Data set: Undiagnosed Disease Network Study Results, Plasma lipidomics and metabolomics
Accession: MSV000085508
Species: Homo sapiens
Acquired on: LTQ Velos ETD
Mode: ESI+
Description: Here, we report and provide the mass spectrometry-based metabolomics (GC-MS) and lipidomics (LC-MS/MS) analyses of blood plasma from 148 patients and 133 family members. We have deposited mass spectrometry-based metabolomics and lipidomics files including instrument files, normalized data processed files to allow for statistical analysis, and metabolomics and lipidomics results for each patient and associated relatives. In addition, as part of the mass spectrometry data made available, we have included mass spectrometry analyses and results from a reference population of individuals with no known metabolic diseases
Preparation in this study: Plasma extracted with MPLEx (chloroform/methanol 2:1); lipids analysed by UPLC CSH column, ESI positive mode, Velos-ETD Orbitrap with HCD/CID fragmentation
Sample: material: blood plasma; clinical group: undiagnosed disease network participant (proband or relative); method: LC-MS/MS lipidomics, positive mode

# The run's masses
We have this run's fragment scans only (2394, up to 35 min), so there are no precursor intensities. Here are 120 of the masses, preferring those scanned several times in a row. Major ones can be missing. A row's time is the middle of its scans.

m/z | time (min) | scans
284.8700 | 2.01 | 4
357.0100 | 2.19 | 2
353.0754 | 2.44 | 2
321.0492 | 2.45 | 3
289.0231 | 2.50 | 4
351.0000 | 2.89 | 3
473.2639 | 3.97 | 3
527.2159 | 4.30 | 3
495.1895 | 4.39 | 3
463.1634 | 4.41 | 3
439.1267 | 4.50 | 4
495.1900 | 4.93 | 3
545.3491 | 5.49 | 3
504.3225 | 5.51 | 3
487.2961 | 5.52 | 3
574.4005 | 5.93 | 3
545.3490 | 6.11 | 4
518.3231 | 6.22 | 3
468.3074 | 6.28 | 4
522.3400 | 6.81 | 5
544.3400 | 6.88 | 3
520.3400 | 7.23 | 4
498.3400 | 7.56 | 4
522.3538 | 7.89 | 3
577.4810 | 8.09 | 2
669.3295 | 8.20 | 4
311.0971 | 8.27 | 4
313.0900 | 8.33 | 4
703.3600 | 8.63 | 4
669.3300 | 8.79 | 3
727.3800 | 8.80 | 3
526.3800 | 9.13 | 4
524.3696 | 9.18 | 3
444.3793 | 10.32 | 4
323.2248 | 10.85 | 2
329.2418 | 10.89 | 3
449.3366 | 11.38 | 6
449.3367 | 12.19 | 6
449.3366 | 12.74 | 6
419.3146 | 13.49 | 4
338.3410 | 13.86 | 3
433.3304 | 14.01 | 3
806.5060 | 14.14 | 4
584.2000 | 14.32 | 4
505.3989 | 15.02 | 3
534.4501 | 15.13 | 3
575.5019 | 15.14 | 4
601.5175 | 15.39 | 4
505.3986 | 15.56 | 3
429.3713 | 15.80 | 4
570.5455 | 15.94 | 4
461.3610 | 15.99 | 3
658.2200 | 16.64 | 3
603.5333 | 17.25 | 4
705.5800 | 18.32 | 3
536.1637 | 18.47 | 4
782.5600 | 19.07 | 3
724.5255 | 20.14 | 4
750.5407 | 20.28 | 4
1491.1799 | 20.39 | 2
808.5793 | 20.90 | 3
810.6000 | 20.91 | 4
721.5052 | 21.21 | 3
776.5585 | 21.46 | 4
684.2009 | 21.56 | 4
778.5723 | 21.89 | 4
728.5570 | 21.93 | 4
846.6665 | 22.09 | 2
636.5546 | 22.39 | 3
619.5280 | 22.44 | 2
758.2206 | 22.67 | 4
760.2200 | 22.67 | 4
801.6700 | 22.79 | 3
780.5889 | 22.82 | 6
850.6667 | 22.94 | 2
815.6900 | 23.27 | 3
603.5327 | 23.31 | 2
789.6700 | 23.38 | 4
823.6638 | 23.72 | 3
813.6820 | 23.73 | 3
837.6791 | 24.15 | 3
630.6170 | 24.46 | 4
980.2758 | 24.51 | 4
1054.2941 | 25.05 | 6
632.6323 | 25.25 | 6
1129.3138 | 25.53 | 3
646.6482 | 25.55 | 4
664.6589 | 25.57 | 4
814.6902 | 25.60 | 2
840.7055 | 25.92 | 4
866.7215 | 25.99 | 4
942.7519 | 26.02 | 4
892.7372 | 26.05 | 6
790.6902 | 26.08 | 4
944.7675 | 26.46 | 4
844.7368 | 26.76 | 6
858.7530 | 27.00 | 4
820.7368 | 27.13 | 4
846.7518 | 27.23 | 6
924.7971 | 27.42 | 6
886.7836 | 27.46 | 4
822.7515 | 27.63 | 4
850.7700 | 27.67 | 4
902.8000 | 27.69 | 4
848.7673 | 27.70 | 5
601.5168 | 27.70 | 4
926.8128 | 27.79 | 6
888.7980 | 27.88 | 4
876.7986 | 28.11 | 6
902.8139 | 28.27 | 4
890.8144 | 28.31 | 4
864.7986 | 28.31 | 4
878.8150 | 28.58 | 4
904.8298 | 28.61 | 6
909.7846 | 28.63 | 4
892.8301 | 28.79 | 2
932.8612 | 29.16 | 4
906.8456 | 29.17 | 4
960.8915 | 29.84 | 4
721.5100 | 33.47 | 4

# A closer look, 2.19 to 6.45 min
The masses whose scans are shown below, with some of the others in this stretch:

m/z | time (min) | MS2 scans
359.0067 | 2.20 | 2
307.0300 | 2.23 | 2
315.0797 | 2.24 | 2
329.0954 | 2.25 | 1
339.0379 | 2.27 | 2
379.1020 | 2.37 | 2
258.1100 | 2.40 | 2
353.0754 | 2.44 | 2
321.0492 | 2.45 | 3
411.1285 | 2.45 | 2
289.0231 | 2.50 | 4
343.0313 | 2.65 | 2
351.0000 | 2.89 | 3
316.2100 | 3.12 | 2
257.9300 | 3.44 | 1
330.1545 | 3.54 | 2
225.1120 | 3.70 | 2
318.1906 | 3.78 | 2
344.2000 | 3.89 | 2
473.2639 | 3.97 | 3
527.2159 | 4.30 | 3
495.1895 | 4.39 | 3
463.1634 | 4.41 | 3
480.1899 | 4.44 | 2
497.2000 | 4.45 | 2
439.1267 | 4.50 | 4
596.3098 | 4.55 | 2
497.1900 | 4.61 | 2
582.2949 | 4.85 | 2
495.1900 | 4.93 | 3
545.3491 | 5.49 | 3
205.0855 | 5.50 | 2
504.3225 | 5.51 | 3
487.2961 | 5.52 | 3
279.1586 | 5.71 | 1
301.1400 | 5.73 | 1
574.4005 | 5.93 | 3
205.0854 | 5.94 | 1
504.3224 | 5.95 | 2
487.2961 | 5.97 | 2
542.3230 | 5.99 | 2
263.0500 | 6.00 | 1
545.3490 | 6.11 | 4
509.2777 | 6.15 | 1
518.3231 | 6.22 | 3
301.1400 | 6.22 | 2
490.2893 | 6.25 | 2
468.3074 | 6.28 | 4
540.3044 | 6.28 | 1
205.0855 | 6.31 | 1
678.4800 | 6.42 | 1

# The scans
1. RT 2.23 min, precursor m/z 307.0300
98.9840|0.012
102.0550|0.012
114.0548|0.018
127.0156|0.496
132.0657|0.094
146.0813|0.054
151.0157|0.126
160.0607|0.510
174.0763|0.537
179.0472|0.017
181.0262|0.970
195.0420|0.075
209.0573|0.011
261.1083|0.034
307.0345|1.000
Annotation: Formula: undetermined. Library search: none.

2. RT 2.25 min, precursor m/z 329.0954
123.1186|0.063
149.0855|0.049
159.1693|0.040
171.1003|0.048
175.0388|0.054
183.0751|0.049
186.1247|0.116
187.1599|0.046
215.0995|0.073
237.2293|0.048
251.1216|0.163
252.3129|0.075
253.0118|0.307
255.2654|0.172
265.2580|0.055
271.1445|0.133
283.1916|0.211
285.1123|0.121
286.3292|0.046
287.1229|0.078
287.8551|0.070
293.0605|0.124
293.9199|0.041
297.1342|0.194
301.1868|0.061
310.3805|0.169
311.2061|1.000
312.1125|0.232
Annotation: Composition C11H18N2NaO8+; not identified further. This ion alone may not settle the call. Some main peaks are unassigned, so the spectrum may be mixed.

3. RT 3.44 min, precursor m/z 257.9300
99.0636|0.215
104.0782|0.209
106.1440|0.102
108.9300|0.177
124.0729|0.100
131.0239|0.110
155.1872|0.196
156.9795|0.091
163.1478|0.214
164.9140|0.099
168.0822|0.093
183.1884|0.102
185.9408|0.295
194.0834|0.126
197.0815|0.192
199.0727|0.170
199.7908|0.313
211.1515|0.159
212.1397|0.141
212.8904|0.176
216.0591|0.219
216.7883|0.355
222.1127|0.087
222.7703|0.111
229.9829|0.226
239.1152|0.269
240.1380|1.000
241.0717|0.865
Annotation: Formula: undetermined. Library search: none.

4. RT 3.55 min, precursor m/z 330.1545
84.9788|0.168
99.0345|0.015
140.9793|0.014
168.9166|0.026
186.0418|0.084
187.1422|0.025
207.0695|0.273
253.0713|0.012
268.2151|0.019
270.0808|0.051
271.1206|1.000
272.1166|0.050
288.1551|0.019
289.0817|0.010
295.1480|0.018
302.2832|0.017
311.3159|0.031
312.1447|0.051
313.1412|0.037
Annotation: Formula: undetermined. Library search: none.

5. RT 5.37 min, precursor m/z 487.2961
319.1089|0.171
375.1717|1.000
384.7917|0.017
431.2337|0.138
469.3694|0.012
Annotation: Tentatively CC(C)(C)c1cc2c(c(C(C)(C)C)c1)OP(=O)(O)Oc1c(cc(C(C)(C)C)cc1C(C)(C)C)C2 (C29H43O4P, [M+H]+). Likely class: Organic phosphoric acids and derivatives.
Peak formulas, by exact mass:
  431.2337 C25H36O4P+ (loss of C4H8)
  375.1717 C21H28O4P+ (loss of C8H16)
  319.1089 C17H20O4P+ (loss of C12H24)
Ranked candidates for C29H43O4P [M+H]+:
  CC(C)(C)c1cc2c(c(C(C)(C)C)c1)OP(=O)(O)Oc1c(cc(C(C)(C)C)cc1C(C)(C)C)C2 0.53
  CC(C)(C)c1ccc2c(C(C)(C)C)c1Cc1c(C(C)(C)C)ccc(c1C(C)(C)C)OP(=O)(O)O2 0.04
  COP1(=O)Oc2c(cc(C(C)(C)C)cc2C(C)(C)C)-c2cc(C(C)(C)C)cc(C(C)(C)C)c2O1 0.04
  CC(C)(C)c1cc2c(c(C(C)(C)C)c1)Cc1c(cc(C(C)(C)C)cc1C(C)(C)C)OP(=O)(O)O2 0.04
  none of these 0.35

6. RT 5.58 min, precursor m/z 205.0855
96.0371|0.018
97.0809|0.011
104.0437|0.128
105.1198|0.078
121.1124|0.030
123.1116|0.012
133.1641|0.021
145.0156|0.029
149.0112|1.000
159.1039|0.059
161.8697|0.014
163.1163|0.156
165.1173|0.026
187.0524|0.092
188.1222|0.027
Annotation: Ion formula probably C12H13O3+. A better scan would help confirm this. Some main peaks are unassigned, so the spectrum may be mixed.

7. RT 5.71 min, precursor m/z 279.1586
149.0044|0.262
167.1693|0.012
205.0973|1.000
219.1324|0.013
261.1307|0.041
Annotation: Composition C16H23O4+; not identified further. A better scan would help confirm this. Some main peaks are unassigned, so the spectrum may be mixed.

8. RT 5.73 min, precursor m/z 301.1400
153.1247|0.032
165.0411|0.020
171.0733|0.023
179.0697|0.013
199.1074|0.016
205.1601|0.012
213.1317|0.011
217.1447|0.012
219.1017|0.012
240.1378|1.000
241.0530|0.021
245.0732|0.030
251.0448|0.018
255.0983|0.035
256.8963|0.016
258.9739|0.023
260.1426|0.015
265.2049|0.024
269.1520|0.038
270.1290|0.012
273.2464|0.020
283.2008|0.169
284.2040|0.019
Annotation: Composition C16H22NaO4+; not identified further. This ion alone may not settle the call.

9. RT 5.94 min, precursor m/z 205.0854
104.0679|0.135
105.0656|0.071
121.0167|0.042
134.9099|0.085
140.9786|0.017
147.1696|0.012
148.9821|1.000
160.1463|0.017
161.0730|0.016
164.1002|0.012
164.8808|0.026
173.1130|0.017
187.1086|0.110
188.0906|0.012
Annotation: Ion formula probably C12H13O3+. A better scan would help confirm this. Some main peaks are unassigned, so the spectrum may be mixed.

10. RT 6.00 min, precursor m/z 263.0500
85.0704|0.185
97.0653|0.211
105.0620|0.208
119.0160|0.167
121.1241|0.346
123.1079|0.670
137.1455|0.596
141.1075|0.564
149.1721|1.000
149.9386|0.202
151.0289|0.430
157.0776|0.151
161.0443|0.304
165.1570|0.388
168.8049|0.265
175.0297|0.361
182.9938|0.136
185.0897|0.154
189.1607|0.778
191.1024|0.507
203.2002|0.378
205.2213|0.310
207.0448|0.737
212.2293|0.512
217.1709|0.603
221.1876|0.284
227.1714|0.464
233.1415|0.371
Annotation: By mass alone: 97.0653 C6H9O+. Formula: undetermined. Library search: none.

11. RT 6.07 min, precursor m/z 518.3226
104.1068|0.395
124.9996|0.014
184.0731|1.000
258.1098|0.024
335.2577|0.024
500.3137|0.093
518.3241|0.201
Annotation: LPC 18:3, C26H48NO7P, [M+H]+; lysophosphatidylcholine by its class-specific fragments.
Peak formulas, by exact mass:
  518.3241 C26H49NO7P+ (precursor)
  500.3137 C26H47NO6P+ (loss of H2O)
  184.0731 C5H15NO4P+
  104.1068 C5H14NO+

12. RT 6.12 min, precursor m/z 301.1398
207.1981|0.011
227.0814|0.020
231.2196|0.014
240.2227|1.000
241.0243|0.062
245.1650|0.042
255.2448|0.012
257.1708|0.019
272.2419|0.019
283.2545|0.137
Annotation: Composition C16H22NaO4+; not identified further. This ion alone may not settle the call.

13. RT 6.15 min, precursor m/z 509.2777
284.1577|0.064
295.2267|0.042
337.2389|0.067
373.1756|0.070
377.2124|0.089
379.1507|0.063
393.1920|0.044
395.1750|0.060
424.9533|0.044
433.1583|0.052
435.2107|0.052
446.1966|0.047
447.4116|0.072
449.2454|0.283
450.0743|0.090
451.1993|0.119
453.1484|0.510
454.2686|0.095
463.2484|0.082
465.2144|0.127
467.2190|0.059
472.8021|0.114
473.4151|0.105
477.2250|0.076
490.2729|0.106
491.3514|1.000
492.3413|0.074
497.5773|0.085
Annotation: Ion formula probably C29H43NaO4P+. This ion alone may not settle the call.

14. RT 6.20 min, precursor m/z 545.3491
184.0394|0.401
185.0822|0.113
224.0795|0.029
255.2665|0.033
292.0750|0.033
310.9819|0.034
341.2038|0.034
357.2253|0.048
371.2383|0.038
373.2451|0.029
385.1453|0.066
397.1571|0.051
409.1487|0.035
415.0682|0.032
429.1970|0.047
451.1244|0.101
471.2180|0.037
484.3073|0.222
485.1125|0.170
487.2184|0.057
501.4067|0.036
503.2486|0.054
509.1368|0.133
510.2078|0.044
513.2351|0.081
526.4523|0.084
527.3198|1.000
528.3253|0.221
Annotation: Ion formula probably C31H50N2O4P+. This ion alone may not settle the call.

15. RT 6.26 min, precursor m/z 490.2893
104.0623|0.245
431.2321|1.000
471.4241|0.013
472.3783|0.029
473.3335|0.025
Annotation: Composition C22H46NNaO7P+; not identified further. A better scan would help confirm this. Some main peaks are unassigned, so the spectrum may be mixed.

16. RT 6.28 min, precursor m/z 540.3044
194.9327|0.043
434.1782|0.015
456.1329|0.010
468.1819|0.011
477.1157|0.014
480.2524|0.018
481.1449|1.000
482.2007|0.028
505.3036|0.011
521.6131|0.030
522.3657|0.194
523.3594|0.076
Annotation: This mass peaks at the same time as that of scan 11, and the two masses fit one molecule, C26H48NO7P, as [M+H]+ there and [M+Na]+ here. That would make the ion C26H48NNaO7P+.

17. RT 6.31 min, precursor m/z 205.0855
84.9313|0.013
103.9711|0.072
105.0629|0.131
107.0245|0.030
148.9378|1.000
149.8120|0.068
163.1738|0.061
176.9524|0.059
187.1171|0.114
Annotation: Ion formula probably C12H13O3+. A better scan would help confirm this. Some main peaks are unassigned, so the spectrum may be mixed.

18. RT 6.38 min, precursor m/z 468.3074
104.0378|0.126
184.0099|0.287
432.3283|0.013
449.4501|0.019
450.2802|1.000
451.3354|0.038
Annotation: Composition C22H47NO7P+; not identified further. A better scan would help confirm this. Some main peaks are unassigned, so the spectrum may be mixed.

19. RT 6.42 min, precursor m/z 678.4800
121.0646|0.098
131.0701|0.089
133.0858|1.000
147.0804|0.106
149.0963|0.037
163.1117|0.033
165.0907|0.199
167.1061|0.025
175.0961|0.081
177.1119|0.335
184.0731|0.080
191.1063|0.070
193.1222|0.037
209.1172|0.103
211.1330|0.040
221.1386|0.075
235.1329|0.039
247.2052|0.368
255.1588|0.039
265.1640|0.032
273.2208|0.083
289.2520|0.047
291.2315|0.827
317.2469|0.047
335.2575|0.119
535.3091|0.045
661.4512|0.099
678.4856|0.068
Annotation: Tentatively CCCCCCCCCc1ccc(OCCOCCOCCOCCOCCOCCOCCOCCOCCOCCO)cc1 or a related isomer (C35H64O11, [M+NH4]+). Likely class: Phenol ethers.
Peak formulas, by exact mass:
  678.4856 C35H68NO11+ (precursor)
  661.4512 C35H65O11+ (loss of NH3)
  535.3091 C26H47O11+ (loss of C9H21N)
  335.2575 C21H35O3+
  317.2469 C21H33O2+
  291.2315 C19H31O2+
  289.2520 C20H33O+
  273.2208 C19H29O+
  247.2052 C17H27O+
  221.1386 C10H21O5+
  211.1330 C12H19O3+
  209.1172 C12H17O3+
  191.1063 C12H15O2+
  177.1119 C8H17O4+
  175.0961 C8H15O4+
  165.0907 C10H13O2+
  147.0804 C10H11O+
  133.0858 C6H13O3+
  131.0701 C6H11O3+
  121.0646 C8H9O+
Ranked candidates for C35H64O11 [M+NH4]+:
  CCCCCCCCCc1ccc(OCCOCCOCCOCCOCCOCCOCCOCCOCCOCCO)cc1 0.34
  CC(C)CC(C)CC(C)c1ccc(OCCOCCOCCOCCOCCOCCOCCOCCOCCOCCO)cc1 0.06
  CCC(C)CCC(CC)c1ccc(OCCOCCOCCOCCOCCOCCOCCOCCOCCOCCO)cc1 0.06
  CCCCCCC(C)(C)c1ccc(OCCOCCOCCOCCOCCOCCOCCOCCOCCOCCO)cc1 0.04
  CC(C)CCCCCCc1ccc(OCCOCCOCCOCCOCCOCCOCCOCCOCCOCCO)cc1 0.03
  none of these 0.47

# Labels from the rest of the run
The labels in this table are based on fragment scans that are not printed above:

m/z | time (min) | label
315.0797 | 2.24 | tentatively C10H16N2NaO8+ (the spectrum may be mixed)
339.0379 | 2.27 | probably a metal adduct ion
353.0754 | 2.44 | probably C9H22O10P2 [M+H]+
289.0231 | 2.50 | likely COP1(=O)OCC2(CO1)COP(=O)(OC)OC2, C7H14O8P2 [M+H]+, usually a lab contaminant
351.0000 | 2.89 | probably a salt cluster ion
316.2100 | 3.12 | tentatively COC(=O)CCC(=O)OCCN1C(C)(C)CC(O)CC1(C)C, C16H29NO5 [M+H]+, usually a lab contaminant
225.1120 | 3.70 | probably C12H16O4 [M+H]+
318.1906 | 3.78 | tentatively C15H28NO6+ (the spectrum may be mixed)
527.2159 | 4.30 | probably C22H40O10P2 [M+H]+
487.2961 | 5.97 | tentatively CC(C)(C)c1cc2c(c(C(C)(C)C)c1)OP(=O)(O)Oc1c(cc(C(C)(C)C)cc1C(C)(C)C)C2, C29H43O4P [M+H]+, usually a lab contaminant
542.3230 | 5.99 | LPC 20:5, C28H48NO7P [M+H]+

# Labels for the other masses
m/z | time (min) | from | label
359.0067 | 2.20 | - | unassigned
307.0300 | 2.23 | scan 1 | unassigned
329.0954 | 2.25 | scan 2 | probably C11H18N2NaO8+ (the spectrum may be mixed)
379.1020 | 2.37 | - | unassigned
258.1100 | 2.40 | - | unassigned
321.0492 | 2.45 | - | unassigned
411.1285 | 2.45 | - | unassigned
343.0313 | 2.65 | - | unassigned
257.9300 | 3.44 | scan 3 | unassigned
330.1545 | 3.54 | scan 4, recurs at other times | unassigned (perhaps background, or a peak's tail)
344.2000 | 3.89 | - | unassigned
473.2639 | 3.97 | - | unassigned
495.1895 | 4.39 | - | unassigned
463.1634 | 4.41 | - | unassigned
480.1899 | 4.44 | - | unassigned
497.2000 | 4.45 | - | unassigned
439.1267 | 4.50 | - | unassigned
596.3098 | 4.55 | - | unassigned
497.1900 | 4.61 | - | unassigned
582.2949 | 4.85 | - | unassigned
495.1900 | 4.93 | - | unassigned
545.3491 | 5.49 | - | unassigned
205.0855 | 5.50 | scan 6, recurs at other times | tentatively C12H13O3+ (the spectrum may be mixed) (perhaps background, or a peak's tail)
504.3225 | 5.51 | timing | probably [M+NH4]+ of the molecule that gives 487.2961 (C29H43O4P), usually a lab contaminant
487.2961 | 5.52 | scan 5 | tentatively CC(C)(C)c1cc2c(c(C(C)(C)C)c1)OP(=O)(O)Oc1c(cc(C(C)(C)C)cc1C(C)(C)C)C2, C29H43O4P [M+H]+, usually a lab contaminant
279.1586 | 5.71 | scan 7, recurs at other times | probably C16H23O4+ (the spectrum may be mixed) (perhaps background, or a peak's tail)
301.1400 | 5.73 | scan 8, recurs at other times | probably C16H22NaO4+ (perhaps background, or a peak's tail)
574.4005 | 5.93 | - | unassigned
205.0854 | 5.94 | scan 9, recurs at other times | tentatively C12H13O3+ (the spectrum may be mixed) (perhaps background, or a peak's tail)
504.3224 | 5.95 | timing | probably [M+NH4]+ of the molecule that gives 487.2961 (C29H43O4P), usually a lab contaminant
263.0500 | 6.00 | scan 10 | unassigned
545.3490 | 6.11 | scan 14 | tentatively C31H50N2O4P+
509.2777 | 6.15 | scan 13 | tentatively C29H43NaO4P+
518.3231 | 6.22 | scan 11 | LPC 18:3, C26H48NO7P [M+H]+
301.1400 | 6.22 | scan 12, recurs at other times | probably C16H22NaO4+ (perhaps background, or a peak's tail)
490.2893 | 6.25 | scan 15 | probably C22H46NNaO7P+ (the spectrum may be mixed)
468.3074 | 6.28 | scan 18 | probably C22H47NO7P+ (the spectrum may be mixed)
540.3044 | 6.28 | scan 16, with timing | probably [M+Na]+ of the molecule that gives 518.3231 (LPC 18:3)
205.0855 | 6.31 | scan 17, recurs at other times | tentatively C12H13O3+ (the spectrum may be mixed) (perhaps background, or a peak's tail)
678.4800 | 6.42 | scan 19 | tentatively CCCCCCCCCc1ccc(OCCOCCOCCOCCOCCOCCOCCOCCOCCOCCO)cc1 or an isomer, C35H64O11 [M+NH4]+, usually a lab contaminant

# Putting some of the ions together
- At 5.52 min, 2 masses probably come from one molecule, tentatively CC(C)(C)c1cc2c(c(C(C)(C)C)c1)OP(=O)(O)Oc1c(cc(C(C)(C)C)cc1C(C)(C)C)C2 (C29H43O4P), usually a lab contaminant: 487.2961 [M+H]+ and 504.3225 [M+NH4]+.
- At 5.97 min, 2 masses probably come from one molecule, tentatively CC(C)(C)c1cc2c(c(C(C)(C)C)c1)OP(=O)(O)Oc1c(cc(C(C)(C)C)cc1C(C)(C)C)C2 (C29H43O4P), usually a lab contaminant: 487.2961 [M+H]+ and 504.3224 [M+NH4]+.
- At 6.22 min, 2 masses probably come from one molecule, LPC 18:3 (C26H48NO7P): 518.3231 [M+H]+ and 540.3044 [M+Na]+.